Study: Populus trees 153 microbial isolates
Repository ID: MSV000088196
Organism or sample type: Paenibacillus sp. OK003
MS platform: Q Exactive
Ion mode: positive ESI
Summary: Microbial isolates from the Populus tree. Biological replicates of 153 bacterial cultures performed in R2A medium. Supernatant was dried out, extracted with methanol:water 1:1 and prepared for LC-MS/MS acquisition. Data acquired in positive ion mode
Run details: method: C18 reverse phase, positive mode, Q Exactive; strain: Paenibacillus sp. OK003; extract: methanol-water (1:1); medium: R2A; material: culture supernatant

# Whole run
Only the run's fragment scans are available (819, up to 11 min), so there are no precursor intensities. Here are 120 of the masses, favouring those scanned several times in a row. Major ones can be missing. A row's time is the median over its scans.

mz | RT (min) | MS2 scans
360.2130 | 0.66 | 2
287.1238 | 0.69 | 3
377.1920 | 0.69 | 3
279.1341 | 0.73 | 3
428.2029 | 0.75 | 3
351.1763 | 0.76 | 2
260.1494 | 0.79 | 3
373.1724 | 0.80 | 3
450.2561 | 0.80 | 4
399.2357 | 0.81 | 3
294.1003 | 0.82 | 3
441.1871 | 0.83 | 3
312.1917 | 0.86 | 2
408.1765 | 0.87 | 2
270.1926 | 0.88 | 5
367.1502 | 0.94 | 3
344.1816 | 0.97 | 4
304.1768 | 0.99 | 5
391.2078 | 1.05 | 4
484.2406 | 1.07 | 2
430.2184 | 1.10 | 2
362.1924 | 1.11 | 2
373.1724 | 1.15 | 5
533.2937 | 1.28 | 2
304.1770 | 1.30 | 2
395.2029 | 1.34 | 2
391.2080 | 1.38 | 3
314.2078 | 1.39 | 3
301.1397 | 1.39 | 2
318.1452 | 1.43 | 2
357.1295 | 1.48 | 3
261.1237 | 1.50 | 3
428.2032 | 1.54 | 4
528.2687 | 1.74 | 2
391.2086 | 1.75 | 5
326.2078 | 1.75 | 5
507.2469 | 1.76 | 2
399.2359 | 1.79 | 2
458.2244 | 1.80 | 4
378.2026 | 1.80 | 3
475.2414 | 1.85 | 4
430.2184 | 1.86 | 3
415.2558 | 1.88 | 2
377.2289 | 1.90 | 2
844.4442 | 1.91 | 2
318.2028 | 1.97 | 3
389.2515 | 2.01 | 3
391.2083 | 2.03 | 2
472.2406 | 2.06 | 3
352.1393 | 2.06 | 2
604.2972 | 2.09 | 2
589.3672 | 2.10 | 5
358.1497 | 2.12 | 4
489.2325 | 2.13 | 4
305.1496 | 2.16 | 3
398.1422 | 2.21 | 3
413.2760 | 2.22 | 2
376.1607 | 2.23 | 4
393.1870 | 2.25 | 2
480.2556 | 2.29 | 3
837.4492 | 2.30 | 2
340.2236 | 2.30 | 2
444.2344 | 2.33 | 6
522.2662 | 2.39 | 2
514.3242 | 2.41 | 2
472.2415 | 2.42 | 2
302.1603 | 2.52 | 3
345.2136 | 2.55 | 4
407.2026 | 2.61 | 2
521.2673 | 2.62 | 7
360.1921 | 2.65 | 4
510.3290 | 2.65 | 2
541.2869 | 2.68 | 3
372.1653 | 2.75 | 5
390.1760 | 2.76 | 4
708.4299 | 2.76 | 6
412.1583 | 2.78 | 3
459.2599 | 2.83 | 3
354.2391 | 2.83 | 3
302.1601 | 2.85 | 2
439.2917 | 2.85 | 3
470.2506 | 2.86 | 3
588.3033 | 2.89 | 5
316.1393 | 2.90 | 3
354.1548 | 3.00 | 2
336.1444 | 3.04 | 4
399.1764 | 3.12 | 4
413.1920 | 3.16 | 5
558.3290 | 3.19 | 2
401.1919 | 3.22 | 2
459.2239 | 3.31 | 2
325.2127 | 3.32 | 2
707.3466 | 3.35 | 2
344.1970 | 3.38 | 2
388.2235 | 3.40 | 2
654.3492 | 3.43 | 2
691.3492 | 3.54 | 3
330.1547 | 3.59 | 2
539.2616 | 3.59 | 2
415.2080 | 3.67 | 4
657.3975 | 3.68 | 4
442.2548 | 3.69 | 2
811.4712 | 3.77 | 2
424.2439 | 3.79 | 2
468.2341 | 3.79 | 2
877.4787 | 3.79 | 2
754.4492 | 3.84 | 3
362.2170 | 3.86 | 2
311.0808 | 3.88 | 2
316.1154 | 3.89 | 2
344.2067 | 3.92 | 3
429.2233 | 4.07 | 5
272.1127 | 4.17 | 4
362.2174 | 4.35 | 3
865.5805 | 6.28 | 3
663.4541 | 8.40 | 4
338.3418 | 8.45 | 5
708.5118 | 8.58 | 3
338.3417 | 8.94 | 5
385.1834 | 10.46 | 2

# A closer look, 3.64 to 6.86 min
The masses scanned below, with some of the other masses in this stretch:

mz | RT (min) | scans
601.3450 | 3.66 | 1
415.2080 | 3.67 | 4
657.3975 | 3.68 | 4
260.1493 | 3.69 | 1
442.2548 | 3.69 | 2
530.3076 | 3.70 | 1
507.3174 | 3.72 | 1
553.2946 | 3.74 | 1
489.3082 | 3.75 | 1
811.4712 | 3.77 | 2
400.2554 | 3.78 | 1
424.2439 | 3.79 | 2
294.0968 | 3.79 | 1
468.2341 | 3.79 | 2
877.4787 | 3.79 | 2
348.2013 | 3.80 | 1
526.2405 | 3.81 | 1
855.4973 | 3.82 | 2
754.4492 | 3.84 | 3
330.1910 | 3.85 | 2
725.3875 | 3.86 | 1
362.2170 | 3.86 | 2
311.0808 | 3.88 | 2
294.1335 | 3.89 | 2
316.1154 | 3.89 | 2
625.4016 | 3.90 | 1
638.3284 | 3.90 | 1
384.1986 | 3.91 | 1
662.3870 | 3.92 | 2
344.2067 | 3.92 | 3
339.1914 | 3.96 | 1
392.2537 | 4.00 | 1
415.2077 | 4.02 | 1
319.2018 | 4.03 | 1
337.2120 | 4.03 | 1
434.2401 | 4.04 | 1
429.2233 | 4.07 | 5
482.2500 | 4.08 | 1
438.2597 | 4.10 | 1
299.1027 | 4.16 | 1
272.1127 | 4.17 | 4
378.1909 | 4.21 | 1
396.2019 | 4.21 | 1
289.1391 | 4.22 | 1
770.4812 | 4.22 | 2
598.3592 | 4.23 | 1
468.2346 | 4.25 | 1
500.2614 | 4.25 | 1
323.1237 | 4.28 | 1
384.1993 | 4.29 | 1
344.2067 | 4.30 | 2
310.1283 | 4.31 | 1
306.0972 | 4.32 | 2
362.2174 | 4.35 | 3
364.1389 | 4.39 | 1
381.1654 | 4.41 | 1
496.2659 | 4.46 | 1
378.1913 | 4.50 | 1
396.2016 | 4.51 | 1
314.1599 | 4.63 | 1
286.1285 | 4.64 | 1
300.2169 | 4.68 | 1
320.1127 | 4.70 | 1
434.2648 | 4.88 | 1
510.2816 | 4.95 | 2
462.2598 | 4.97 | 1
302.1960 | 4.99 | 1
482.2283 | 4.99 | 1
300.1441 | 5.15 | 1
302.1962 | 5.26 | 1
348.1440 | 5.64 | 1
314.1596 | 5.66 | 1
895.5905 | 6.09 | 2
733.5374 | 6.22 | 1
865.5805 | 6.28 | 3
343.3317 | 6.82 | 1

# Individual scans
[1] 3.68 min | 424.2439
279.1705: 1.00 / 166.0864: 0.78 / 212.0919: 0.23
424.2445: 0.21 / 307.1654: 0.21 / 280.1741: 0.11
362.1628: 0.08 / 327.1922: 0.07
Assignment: Ion formula C21H34N3O6+; adduct and structure open. Estimated probability 0.98.
Annotated peaks:
- 424.2445: C21H34N3O6+ (precursor)
- 327.1922: C16H27N2O5+ (loss of C5H7NO)
- 307.1654: C16H23N2O4+
- 279.1705: C15H23N2O3+
- 212.0919: C10H14NO4+
- 166.0864: C9H12NO2+

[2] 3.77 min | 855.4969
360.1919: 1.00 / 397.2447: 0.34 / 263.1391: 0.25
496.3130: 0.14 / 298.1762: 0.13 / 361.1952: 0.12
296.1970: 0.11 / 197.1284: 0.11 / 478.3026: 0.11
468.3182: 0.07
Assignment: [M+H]+ of C43H66N8O10; a weak lead is CC(C)C(NC(=O)C(NC(=O)C1CCCN1C(=O)C(N)C(C)O)C(C)C)C(=O)NC(C(=O)N1CCCC1C(=O)N1CCCC1C(=O)NC(Cc1ccccc1)C(=O)O)C(C)C or something close to it. Estimated probability 0.63. Likely class: Polypeptides.
Annotated peaks:
- 360.1919: C19H26N3O4+
- 298.1762: C14H24N3O4+
- 296.1970: C15H26N3O3+
- 263.1391: C14H19N2O3+
- 197.1284: C10H17N2O2+

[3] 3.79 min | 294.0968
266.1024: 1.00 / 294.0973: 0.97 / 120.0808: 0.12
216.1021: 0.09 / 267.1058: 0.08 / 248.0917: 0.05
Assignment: Tentative composition C14H16NO6+. Estimated probability 0.56.
Annotated peaks:
- 294.0973: C14H16NO6+ (precursor)
- 266.1024: C13H16NO5+ (loss of CO)
- 248.0917: C13H14NO4+ (loss of CH2O2)
- 216.1021: C13H14NO2+ (loss of CH2O4)

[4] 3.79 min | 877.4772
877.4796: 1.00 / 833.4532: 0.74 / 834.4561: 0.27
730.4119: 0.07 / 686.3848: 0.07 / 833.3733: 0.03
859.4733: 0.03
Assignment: Elutes with scan 2, and together they fit one molecule, C43H66N8O10, as [M+H]+ there and [M+Na]+ here. So this ion is probably C43H66N8NaO10+.
Annotated peaks:
- 877.4796: C43H66N8NaO10+ (precursor)
- 686.3848: C32H53N7NaO8+

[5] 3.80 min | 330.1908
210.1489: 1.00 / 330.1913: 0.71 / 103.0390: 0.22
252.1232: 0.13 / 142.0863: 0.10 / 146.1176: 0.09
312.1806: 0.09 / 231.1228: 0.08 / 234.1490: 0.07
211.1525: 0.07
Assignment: Ion formula C16H28NO6+; adduct and structure open. Estimated probability 0.99. Likely class: Carboxylic acids and derivatives.
Annotated peaks:
- 330.1913: C16H28NO6+ (precursor)
- 312.1806: C16H26NO5+ (loss of H2O)
- 252.1232: C13H18NO4+
- 234.1490: C14H20NO2+
- 231.1228: C11H19O5+ (loss of C5H9NO)
- 210.1489: C12H20NO2+
- 146.1176: C7H16NO2+
- 142.0863: C7H12NO2+
- 103.0390: C4H7O3+

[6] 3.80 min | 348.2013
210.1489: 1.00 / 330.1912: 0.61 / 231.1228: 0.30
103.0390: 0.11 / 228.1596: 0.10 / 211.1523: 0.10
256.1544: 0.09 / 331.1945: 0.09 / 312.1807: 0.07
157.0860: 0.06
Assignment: C16H30NO7+; most likely C16H29NO7 as [M+H]+. No structure assigned. Estimated probability 0.99. Likely class: Carboxylic acids and derivatives.
Annotated peaks:
- 330.1912: C16H28NO6+ (loss of H2O)
- 312.1807: C16H26NO5+ (loss of 2 H2O)
- 256.1544: C13H22NO4+ (loss of C3H8O3)
- 231.1228: C11H19O5+
- 228.1596: C12H22NO3+
- 210.1489: C12H20NO2+
- 157.0860: C8H13O3+
- 103.0390: C4H7O3+

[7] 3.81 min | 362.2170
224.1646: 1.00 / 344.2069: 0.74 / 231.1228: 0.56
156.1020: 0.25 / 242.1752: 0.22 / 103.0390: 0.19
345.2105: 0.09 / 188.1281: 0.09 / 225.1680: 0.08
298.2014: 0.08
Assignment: C17H32NO7+; most likely C17H31NO7 as [M+H]+. No structure assigned. Estimated probability 1.00.
Annotated peaks:
- 344.2069: C17H30NO6+ (loss of H2O)
- 298.2014: C16H28NO4+ (loss of CH2O2 + H2O)
- 242.1752: C13H24NO3+
- 231.1228: C11H19O5+
- 224.1646: C13H22NO2+
- 188.1281: C9H18NO3+
- 156.1020: C8H14NO2+
- 103.0390: C4H7O3+

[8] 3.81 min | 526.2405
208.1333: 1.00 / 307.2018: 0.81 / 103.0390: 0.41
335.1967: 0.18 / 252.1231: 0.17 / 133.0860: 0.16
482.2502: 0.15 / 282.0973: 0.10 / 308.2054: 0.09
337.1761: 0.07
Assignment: Neutral losses: CO2 to 482.2502. Low-mass fragments fit 133.0860 C6H13O3+, 103.0390 C4H7O3+.

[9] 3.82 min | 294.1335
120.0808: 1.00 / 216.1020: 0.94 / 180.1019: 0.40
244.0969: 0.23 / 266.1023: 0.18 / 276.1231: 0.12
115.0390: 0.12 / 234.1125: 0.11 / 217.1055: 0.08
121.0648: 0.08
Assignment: C15H20NO5+; most likely C15H19NO5 as [M+H]+. No structure assigned. Estimated probability 1.00. Likely class: Carboxylic acids and derivatives.
Structure candidates for C15H19NO5 [M+H]+, most likely first:
- 0.06 COC(=O)C(Cc1ccccc1)NC(=O)CC(C)C(=O)O
- 0.05 COC(=O)C(Cc1ccccc1)NC(=O)CCCC(=O)O
- 0.05 COC(=O)C(Cc1ccccc1)NC(=O)C(C)CC(=O)O
- 0.84 other
Annotated peaks:
- 276.1231: C15H18NO4+ (loss of H2O)
- 266.1023: C13H16NO5+ (loss of C2H4)
- 244.0969: C14H14NO3+
- 234.1125: C13H16NO3+ (loss of C2H4O2)
- 216.1020: C13H14NO2+ (loss of C2H6O3)
- 180.1019: C10H14NO2+
- 121.0648: C8H9O+
- 115.0390: C5H7O3+

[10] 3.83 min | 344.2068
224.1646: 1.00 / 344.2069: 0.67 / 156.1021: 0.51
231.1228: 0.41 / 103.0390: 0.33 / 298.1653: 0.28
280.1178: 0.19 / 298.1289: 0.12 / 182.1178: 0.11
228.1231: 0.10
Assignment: Comes out with scan 7, and together they fit one molecule, C17H31NO7, as [M+H]+ there and [M+H-H2O]+ here. So this ion is probably C17H30NO6+.
Annotated peaks:
- 344.2069: C17H30NO6+ (precursor)
- 298.1653: C15H24NO5+ (loss of C2H6O)
- 231.1228: C11H19O5+
- 228.1231: C11H18NO4+
- 224.1646: C13H22NO2+
- 182.1178: C10H16NO2+
- 156.1021: C8H14NO2+
- 103.0390: C4H7O3+

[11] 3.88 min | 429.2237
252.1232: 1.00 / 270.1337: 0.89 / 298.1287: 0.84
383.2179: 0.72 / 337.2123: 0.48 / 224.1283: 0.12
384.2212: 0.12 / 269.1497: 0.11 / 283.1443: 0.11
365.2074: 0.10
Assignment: C20H33N2O8+; most likely C20H32N2O8 as [M+H]+. No structure assigned. Estimated probability 0.97. Likely class: Carboxylic acids and derivatives.
Annotated peaks:
- 383.2179: C19H31N2O6+ (loss of CH2O2)
- 365.2074: C19H29N2O5+ (loss of CH2O2 + H2O)
- 337.2123: C18H29N2O4+ (loss of C2H4O4)
- 298.1287: C14H20NO6+
- 283.1443: C17H19N2O2+
- 270.1337: C13H20NO5+
- 269.1497: C13H21N2O4+
- 252.1232: C13H18NO4+
- 224.1283: C12H18NO3+

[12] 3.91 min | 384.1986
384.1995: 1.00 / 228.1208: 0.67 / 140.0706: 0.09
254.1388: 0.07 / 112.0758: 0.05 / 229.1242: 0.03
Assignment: Comes out with scan 7, and together they fit one molecule, C17H31NO7, as [M+H]+ there and [M+Na]+ here. So this ion is probably C17H31NNaO7+.
Annotated peaks:
- 384.1995: C17H31NNaO7+ (precursor)
- 254.1388: C13H20NO4+
- 228.1208: C9H19NNaO4+
- 140.0706: C7H10NO2+
- 112.0758: C6H10NO+

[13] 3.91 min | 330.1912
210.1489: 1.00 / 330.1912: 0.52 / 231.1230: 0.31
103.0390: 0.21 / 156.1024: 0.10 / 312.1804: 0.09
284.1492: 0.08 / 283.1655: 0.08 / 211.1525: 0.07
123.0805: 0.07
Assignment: Appears at about the same time as scan 6, and together they fit one molecule, C16H29NO7, as [M+H]+ there and [M+H-H2O]+ here. The ion is then C16H28NO6+.
Annotated peaks:
- 330.1912: C16H28NO6+ (precursor)
- 312.1804: C16H26NO5+ (loss of H2O)
- 284.1492: C14H22NO5+ (loss of C2H6O)
- 231.1230: C11H19O5+ (loss of C5H9NO)
- 210.1489: C12H20NO2+
- 156.1024: C8H14NO2+
- 123.0805: C8H11O+
- 103.0390: C4H7O3+

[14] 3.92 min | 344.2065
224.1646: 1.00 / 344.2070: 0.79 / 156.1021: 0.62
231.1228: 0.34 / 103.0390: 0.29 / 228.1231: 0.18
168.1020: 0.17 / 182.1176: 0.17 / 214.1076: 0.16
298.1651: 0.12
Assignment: Elutes with scan 7, and together they fit one molecule, C17H31NO7, as [M+H]+ there and [M+H-H2O]+ here. So this ion is probably C17H30NO6+.
Annotated peaks:
- 344.2070: C17H30NO6+ (precursor)
- 298.1651: C15H24NO5+ (loss of C2H6O)
- 231.1228: C11H19O5+
- 228.1231: C11H18NO4+
- 224.1646: C13H22NO2+
- 214.1076: C10H16NO4+
- 182.1176: C10H16NO2+
- 168.1020: C9H14NO2+
- 156.1021: C8H14NO2+
- 103.0390: C4H7O3+

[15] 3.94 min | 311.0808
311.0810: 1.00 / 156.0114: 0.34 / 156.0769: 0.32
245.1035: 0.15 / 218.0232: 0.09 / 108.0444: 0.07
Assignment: Neutral formula C12H14N4O4S ([M+H]+); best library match Sulfadimethoxine, SMILES COc1cc(NS(=O)(=O)c2ccc(N)cc2)nc(OC)n1. Class: Benzenoids > Benzene and substituted derivatives.
Annotated peaks:
- 311.0810: C12H15N4O4S+ (precursor)
- 245.1035: C12H13N4O2+ (loss of H2O2S)
- 218.0232: C6H8N3O4S+ (*S(=O)(=O)Nc1cc(OC)nc(OC)n1)
- 156.0769: C6H10N3O2+ (*Nc1cc(OC)nc(OC)n1)
- 156.0114: C6H6NO2S+ (*S(=O)(=O)c1ccc(N)cc1)
- 108.0444: C6H6NO+

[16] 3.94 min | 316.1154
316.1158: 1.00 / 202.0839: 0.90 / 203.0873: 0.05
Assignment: Appears at about the same time as scan 9, and the two masses fit one molecule, C15H19NO5, as [M+H]+ there and [M+Na]+ here. So this ion is probably C15H19NNaO5+.
Annotated peaks:
- 316.1158: C15H19NNaO5+ (precursor)
- 202.0839: C10H13NNaO2+

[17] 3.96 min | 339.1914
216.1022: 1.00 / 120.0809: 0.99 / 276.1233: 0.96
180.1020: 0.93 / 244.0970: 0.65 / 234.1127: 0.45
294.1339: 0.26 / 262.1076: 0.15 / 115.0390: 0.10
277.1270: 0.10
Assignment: Tentative composition C17H27N2O5+. Estimated probability 0.61.
Annotated peaks:
- 294.1339: C15H20NO5+ (loss of C2H7N)
- 276.1233: C15H18NO4+
- 262.1076: C14H16NO4+
- 244.0970: C14H14NO3+
- 234.1127: C13H16NO3+
- 180.1020: C10H14NO2+
- 115.0390: C5H7O3+

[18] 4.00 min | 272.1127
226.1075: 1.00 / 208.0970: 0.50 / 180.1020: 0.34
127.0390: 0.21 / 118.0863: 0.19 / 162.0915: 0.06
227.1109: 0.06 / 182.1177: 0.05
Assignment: C12H18NO6+; most likely C12H17NO6 as [M+H]+. No structure assigned. Estimated probability 0.97. Likely class: Carboxylic acids and derivatives.
Annotated peaks:
- 226.1075: C11H16NO4+ (loss of CH2O2)
- 208.0970: C11H14NO3+ (loss of CH2O2 + H2O)
- 182.1177: C10H16NO2+ (loss of C2H2O4)
- 180.1020: C10H14NO2+ (loss of C2H4O4)
- 162.0915: C10H12NO+
- 127.0390: C6H7O3+
- 118.0863: C5H12NO2+

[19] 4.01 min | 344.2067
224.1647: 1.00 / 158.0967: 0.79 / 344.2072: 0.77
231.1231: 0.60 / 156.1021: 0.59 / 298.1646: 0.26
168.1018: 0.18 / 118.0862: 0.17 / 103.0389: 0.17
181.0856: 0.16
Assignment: This mass peaks at the same time as that of scan 7, and together they fit one molecule, C17H31NO7, as [M+H]+ there and [M+H-H2O]+ here. The ion is then C17H30NO6+.
Annotated peaks:
- 344.2072: C17H30NO6+ (precursor)
- 298.1646: C15H24NO5+ (loss of C2H6O)
- 231.1231: C11H19O5+
- 224.1647: C13H22NO2+
- 181.0856: C10H13O3+
- 168.1018: C9H14NO2+
- 158.0967: C11H12N+
- 156.1021: C8H14NO2+
- 118.0862: C5H12NO2+
- 103.0389: C4H7O3+

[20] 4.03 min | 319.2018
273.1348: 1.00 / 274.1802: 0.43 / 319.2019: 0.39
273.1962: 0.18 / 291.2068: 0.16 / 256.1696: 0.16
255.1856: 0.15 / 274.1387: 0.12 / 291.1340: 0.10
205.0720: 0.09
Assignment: C18H27N2O3+; most likely C18H26N2O3 as [M+H]+. No structure assigned.

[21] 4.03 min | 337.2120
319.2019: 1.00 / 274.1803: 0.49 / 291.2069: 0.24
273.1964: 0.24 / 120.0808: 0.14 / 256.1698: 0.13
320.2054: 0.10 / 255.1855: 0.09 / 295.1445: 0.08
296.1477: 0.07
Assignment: Ion formula C18H29N2O4+; adduct and structure open. Estimated probability 1.00.
Annotated peaks:
- 319.2019: C18H27N2O3+ (loss of H2O)
- 291.2069: C17H27N2O2+ (loss of CH2O2)
- 274.1803: C17H24NO2+ (loss of CH5NO2)
- 273.1964: C17H25N2O+ (loss of CH2O2 + H2O)
- 256.1698: C17H22NO+
- 255.1855: C17H23N2+

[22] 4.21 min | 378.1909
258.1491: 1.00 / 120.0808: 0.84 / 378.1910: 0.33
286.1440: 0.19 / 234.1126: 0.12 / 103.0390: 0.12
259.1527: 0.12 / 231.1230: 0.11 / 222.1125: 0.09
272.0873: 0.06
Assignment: Ion formula C20H28NO6+; adduct and structure open. Estimated probability 0.99. Likely class: Carboxylic acids and derivatives.
Annotated peaks:
- 378.1910: C20H28NO6+ (precursor)
- 286.1440: C17H20NO3+ (loss of C3H8O3)
- 258.1491: C16H20NO2+
- 234.1126: C13H16NO3+
- 231.1230: C11H19O5+
- 222.1125: C12H16NO3+
- 103.0390: C4H7O3+

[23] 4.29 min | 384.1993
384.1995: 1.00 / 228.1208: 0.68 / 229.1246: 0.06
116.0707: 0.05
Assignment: C17H31NNaO7+; most likely C17H31NO7 as [M+Na]+. No structure assigned. Estimated probability 0.93. Likely class: Carboxylic acids and derivatives. Another ion of the same compound would help confirm this.
Annotated peaks:
- 384.1995: C17H31NNaO7+ (precursor)
- 228.1208: C9H19NNaO4+
- 116.0707: C5H10NO2+

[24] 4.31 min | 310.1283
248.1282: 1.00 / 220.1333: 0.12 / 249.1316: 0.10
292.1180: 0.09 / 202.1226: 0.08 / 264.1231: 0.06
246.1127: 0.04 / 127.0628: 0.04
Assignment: C15H20NO6+; most likely C15H19NO6 as [M+H]+. No structure assigned. Estimated probability 0.92.
Structure candidates for C15H19NO6 [M+H]+, most likely first:
- 0.29 CCC(=O)C1=C(C)N(C(=O)O)C(C)=C(C(=O)CC)C1C(=O)O
- 0.71 other
Annotated peaks:
- 292.1180: C15H18NO5+ (loss of H2O)
- 264.1231: C14H18NO4+ (loss of CH2O2)
- 248.1282: C14H18NO3+ (loss of CH2O3)
- 246.1127: C14H16NO3+ (loss of CH2O2 + H2O)
- 220.1333: C13H18NO2+ (loss of C2H2O4)
- 202.1226: C13H16NO+

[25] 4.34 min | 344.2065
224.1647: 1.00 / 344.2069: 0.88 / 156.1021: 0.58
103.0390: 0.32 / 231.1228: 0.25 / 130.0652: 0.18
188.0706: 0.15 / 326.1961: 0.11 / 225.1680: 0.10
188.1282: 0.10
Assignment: Ion formula C17H30NO6+; adduct and structure open. Estimated probability 0.99.
Annotated peaks:
- 344.2069: C17H30NO6+ (precursor)
- 326.1961: C17H28NO5+ (loss of H2O)
- 231.1228: C11H19O5+
- 224.1647: C13H22NO2+
- 188.1282: C9H18NO3+
- 188.0706: C11H10NO2+
- 156.1021: C8H14NO2+
- 130.0652: C9H8N+
- 103.0390: C4H7O3+

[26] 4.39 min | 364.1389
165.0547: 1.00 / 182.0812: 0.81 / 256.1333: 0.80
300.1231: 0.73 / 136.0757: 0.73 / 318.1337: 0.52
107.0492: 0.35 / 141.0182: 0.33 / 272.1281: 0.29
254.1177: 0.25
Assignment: Ion formula C18H22NO7+; adduct and structure open. Estimated probability 1.00. Likely class: Carboxylic acids and derivatives.
Annotated peaks:
- 318.1337: C17H20NO5+ (loss of CH2O2)
- 300.1231: C17H18NO4+ (loss of CH2O2 + H2O)
- 272.1281: C16H18NO3+ (loss of C2H4O4)
- 256.1333: C16H18NO2+
- 254.1177: C16H16NO2+
- 182.0812: C9H12NO3+
- 165.0547: C9H9O3+
- 141.0182: C6H5O4+
- 136.0757: C8H10NO+
- 107.0492: C7H7O+

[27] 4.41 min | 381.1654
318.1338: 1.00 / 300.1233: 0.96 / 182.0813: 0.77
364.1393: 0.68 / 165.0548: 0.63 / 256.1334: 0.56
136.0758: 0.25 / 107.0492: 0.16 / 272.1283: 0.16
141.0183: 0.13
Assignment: Ion formula C18H25N2O7+; adduct and structure open. Estimated probability 1.00. Likely class: Carboxylic acids and derivatives.
Annotated peaks:
- 364.1393: C18H22NO7+ (loss of NH3)
- 318.1338: C17H20NO5+ (loss of CH5NO2)
- 300.1233: C17H18NO4+
- 272.1283: C16H18NO3+
- 256.1334: C16H18NO2+
- 182.0813: C9H12NO3+
- 165.0548: C9H9O3+
- 141.0183: C6H5O4+
- 136.0758: C8H10NO+
- 107.0492: C7H7O+

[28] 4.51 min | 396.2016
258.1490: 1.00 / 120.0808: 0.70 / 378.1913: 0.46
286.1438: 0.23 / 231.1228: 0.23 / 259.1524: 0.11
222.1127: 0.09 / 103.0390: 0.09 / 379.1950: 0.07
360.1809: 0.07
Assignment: C20H30NO7+; most likely C20H29NO7 as [M+H]+. No structure assigned. Estimated probability 1.00.
Annotated peaks:
- 378.1913: C20H28NO6+ (loss of H2O)
- 360.1809: C20H26NO5+ (loss of 2 H2O)
- 286.1438: C17H20NO3+
- 258.1490: C16H20NO2+
- 231.1228: C11H19O5+
- 222.1127: C12H16NO3+
- 103.0390: C4H7O3+

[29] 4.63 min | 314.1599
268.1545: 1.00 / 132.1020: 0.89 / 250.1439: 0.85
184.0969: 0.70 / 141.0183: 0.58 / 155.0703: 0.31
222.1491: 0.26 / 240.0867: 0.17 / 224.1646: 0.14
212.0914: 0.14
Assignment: C15H24NO6+; most likely C15H23NO6 as [M+H]+. No structure assigned. Estimated probability 0.98. Likely class: Carboxylic acids and derivatives.
Annotated peaks:
- 268.1545: C14H22NO4+ (loss of CH2O2)
- 250.1439: C14H20NO3+ (loss of CH2O2 + H2O)
- 240.0867: C11H14NO5+ (loss of C4H10O)
- 224.1646: C13H22NO2+ (loss of C2H2O4)
- 222.1491: C13H20NO2+ (loss of C2H4O4)
- 212.0914: C10H14NO4+
- 184.0969: C9H14NO3+
- 155.0703: C8H11O3+
- 141.0183: C6H5O4+
- 132.1020: C6H14NO2+

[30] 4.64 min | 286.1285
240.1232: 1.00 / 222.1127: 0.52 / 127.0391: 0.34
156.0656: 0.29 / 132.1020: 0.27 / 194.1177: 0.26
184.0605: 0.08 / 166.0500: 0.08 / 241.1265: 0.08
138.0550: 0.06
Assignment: C13H20NO6+; most likely C13H19NO6 as [M+H]+. No structure assigned. Estimated probability 0.98. Likely class: Carboxylic acids and derivatives.
Annotated peaks:
- 240.1232: C12H18NO4+ (loss of CH2O2)
- 222.1127: C12H16NO3+ (loss of CH2O2 + H2O)
- 194.1177: C11H16NO2+ (loss of C2H4O4)
- 184.0605: C8H10NO4+
- 166.0500: C8H8NO3+
- 156.0656: C7H10NO3+
- 138.0550: C7H8NO2+
- 132.1020: C6H14NO2+
- 127.0391: C6H7O3+

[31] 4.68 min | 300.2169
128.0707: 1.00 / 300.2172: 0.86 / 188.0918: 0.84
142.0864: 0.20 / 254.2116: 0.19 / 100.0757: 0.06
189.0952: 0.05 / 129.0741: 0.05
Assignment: C16H30NO4+; most likely C16H29NO4 as [M+H]+. No structure assigned. Estimated probability 0.99. Likely class: Carboxylic acids and derivatives.
Structure candidates for C16H29NO4 [M+H]+, most likely first:
- 0.22 4-(2-ethylhexoxy)-4-oxo-2-pyrrolidin-1-ylbutanoic acid, CCCCC(CC)COC(=O)CC(C(=O)O)N1CCCC1
- 0.08 CCCCC(CC)COC(=O)CCN1CCCC1C(=O)O (in silico)
- 0.70 other
Annotated peaks:
- 300.2172: C16H30NO4+ (precursor)
- 254.2116: C15H28NO2+ (loss of CH2O2)
- 188.0918: C8H14NO4+
- 142.0864: C7H12NO2+
- 128.0707: C6H10NO2+
- 100.0757: C5H10NO+

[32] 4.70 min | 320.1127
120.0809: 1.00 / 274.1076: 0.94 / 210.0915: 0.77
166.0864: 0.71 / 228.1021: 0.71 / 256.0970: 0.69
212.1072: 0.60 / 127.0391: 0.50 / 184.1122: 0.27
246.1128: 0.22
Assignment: C16H18NO6+; most likely C16H17NO6 as [M+H]+. No structure assigned. Estimated probability 0.97. Likely class: Carboxylic acids and derivatives.
Annotated peaks:
- 274.1076: C15H16NO4+ (loss of CH2O2)
- 256.0970: C15H14NO3+ (loss of CH2O2 + H2O)
- 246.1128: C14H16NO3+ (loss of C2H2O3)
- 228.1021: C14H14NO2+ (loss of C2H4O4)
- 212.1072: C14H14NO+
- 210.0915: C14H12NO+
- 184.1122: C13H14N+
- 166.0864: C9H12NO2+
- 127.0391: C6H7O3+

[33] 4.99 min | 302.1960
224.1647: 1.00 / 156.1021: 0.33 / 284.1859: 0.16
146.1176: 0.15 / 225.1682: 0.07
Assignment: C15H28NO5+; most likely C15H27NO5 as [M+H]+. No structure assigned. Estimated probability 0.99. Likely class: Carboxylic acids and derivatives.
Annotated peaks:
- 284.1859: C15H26NO4+ (loss of H2O)
- 224.1647: C13H22NO2+ (loss of C2H6O3)
- 156.1021: C8H14NO2+
- 146.1176: C7H16NO2+

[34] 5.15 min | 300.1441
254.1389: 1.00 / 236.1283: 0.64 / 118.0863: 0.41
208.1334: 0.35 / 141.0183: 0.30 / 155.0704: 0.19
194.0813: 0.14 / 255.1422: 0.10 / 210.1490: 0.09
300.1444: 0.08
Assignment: C14H22NO6+; most likely C14H21NO6 as [M+H]+. No structure assigned. Estimated probability 0.99. Likely class: Carboxylic acids and derivatives.
Annotated peaks:
- 300.1444: C14H22NO6+ (precursor)
- 254.1389: C13H20NO4+ (loss of CH2O2)
- 236.1283: C13H18NO3+ (loss of CH2O2 + H2O)
- 210.1490: C12H20NO2+ (loss of C2H2O4)
- 208.1334: C12H18NO2+ (loss of C2H4O4)
- 194.0813: C10H12NO3+
- 155.0704: C8H11O3+
- 141.0183: C6H5O4+
- 118.0863: C5H12NO2+

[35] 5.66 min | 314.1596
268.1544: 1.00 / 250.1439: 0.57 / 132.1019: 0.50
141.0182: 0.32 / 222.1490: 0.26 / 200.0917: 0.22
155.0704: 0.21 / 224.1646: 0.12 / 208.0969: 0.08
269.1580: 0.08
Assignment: C15H24NO6+; most likely C15H23NO6 as [M+H]+. No structure assigned. Estimated probability 0.99. Likely class: Carboxylic acids and derivatives.
Annotated peaks:
- 268.1544: C14H22NO4+ (loss of CH2O2)
- 250.1439: C14H20NO3+ (loss of CH2O2 + H2O)
- 224.1646: C13H22NO2+ (loss of C2H2O4)
- 222.1490: C13H20NO2+ (loss of C2H4O4)
- 208.0969: C11H14NO3+
- 200.0917: C9H14NO4+
- 155.0704: C8H11O3+
- 141.0182: C6H5O4+
- 132.1019: C6H14NO2+

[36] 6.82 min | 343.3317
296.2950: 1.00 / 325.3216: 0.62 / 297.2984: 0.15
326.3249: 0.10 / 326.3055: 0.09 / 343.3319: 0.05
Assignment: C20H43N2O2+; most likely C20H42N2O2 as [M+H]+. No structure assigned. Estimated probability 0.98.
Annotated peaks:
- 343.3319: C20H43N2O2+ (precursor)
- 326.3055: C20H40NO2+ (loss of NH3)
- 325.3216: C20H41N2O+ (loss of H2O)
- 296.2950: C19H38NO+ (loss of CH5NO)

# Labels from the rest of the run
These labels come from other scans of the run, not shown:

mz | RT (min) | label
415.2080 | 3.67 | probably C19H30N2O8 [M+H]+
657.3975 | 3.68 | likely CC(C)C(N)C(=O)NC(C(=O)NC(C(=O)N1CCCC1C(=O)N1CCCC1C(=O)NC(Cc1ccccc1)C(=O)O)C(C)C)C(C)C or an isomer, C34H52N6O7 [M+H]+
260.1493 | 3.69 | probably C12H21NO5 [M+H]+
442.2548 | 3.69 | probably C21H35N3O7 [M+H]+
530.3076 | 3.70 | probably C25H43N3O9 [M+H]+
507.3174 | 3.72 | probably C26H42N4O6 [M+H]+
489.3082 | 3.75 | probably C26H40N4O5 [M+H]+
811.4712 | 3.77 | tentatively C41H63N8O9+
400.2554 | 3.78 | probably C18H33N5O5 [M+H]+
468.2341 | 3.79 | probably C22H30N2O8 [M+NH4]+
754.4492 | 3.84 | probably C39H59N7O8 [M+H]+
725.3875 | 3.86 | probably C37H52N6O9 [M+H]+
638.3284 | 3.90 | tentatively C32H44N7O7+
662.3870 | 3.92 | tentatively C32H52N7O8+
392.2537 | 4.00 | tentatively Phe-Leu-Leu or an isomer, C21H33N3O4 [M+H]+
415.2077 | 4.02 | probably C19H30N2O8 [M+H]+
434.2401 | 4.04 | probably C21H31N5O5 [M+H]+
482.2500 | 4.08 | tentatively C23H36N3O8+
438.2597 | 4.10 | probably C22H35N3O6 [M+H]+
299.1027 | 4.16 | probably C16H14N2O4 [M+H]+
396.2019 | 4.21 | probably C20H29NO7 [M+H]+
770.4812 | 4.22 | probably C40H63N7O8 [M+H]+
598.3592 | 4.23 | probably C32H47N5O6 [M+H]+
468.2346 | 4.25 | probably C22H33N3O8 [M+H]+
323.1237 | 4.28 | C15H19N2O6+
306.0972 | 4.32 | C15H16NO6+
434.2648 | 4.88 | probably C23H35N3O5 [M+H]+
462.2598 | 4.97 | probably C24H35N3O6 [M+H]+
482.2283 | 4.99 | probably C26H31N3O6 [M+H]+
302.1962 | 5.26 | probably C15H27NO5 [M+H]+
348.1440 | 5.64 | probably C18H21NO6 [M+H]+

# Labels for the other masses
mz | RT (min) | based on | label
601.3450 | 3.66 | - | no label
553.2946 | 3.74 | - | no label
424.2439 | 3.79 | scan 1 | C21H34N3O6+
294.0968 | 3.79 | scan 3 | tentatively C14H16NO6+
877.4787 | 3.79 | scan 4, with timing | probably [M+Na]+ of the molecule that gives 855.4973 (C43H66N8O10)
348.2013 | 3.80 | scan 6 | probably C16H29NO7 [M+H]+
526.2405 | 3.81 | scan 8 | no label
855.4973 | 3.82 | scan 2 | tentatively CC(C)C(NC(=O)C(NC(=O)C1CCCN1C(=O)C(N)C(C)O)C(C)C)C(=O)NC(C(=O)N1CCCC1C(=O)N1CCCC1C(=O)NC(Cc1ccccc1)C(=O)O)C(C)C or an isomer, C43H66N8O10 [M+H]+
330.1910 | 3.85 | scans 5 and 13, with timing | probably [M+H-H2O]+ of the molecule that gives 348.2013 (C16H29NO7)
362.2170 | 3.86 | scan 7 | probably C17H31NO7 [M+H]+
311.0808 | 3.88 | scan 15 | putatively Sulfadimethoxine, C12H14N4O4S [M+H]+, often an added standard
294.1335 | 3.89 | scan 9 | probably C15H19NO5 [M+H]+
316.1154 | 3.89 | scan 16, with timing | probably [M+Na]+ of the molecule that gives 294.1335 (C15H19NO5)
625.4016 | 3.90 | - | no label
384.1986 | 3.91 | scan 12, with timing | probably [M+Na]+ of the molecule that gives 362.2170 (C17H31NO7)
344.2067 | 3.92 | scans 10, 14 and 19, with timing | probably [M+H-H2O]+ of the molecule that gives 362.2170 (C17H31NO7)
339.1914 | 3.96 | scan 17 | tentatively C17H27N2O5+
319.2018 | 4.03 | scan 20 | probably C18H26N2O3 [M+H]+
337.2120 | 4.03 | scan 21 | C18H29N2O4+
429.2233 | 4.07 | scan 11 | probably C20H32N2O8 [M+H]+
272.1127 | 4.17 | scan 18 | probably C12H17NO6 [M+H]+
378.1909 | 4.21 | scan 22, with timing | probably [M+H-H2O]+ of the molecule that gives 396.2019 (C20H29NO7)
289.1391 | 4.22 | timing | probably [M+NH4]+ of the molecule that gives 272.1127 (C12H17NO6)
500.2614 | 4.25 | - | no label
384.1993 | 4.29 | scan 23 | probably C17H31NO7 [M+Na]+
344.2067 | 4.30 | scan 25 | C17H30NO6+
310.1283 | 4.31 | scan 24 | probably C15H19NO6 [M+H]+
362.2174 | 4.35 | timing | probably [M+H]+ of the molecule that gives 384.1993 (C17H31NO7)
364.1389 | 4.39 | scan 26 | C18H22NO7+
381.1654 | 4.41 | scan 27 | C18H25N2O7+
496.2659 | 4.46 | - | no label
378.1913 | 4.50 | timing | probably [M+H-H2O]+ of the molecule that gives 396.2016 (C20H29NO7)
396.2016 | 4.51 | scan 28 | probably C20H29NO7 [M+H]+
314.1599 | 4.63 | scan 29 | probably C15H23NO6 [M+H]+
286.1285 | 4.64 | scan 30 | probably C13H19NO6 [M+H]+
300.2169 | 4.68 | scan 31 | probably C16H29NO4 [M+H]+
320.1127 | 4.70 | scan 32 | probably C16H17NO6 [M+H]+
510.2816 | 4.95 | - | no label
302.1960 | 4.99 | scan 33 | probably C15H27NO5 [M+H]+
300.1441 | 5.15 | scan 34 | probably C14H21NO6 [M+H]+
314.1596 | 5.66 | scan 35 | probably C15H23NO6 [M+H]+
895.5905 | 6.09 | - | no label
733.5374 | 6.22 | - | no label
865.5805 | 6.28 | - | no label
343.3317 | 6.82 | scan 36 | probably C20H42N2O2 [M+H]+

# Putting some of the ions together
- At 3.80 min, 2 masses probably come from one molecule, C16H29NO7: 348.2013 [M+H]+ and 330.1910 [M+H-H2O]+.
- At 3.82 min, 2 masses probably come from one molecule, tentatively CC(C)C(NC(=O)C(NC(=O)C1CCCN1C(=O)C(N)C(C)O)C(C)C)C(=O)NC(C(=O)N1CCCC1C(=O)N1CCCC1C(=O)NC(Cc1ccccc1)C(=O)O)C(C)C or an isomer (C43H66N8O10): 855.4973 [M+H]+ and 877.4787 [M+Na]+.
- At 3.86 min, 3 masses probably come from one molecule, C17H31NO7: 362.2170 [M+H]+, 384.1986 [M+Na]+ and 344.2067 [M+H-H2O]+.
- At 3.89 min, 2 masses probably come from one molecule, C15H19NO5: 294.1335 [M+H]+ and 316.1154 [M+Na]+.
- At 4.17 min, 2 masses probably come from one molecule, C12H17NO6: 272.1127 [M+H]+ and 289.1391 [M+NH4]+.
- At 4.21 min, 2 masses probably come from one molecule, C20H29NO7: 396.2019 [M+H]+ and 378.1909 [M+H-H2O]+.
- At 4.29 min, 2 masses probably come from one molecule, C17H31NO7: 384.1993 [M+Na]+ and 362.2174 [M+H]+.
- At 4.51 min, 2 masses probably come from one molecule, C20H29NO7: 396.2016 [M+H]+ and 378.1913 [M+H-H2O]+.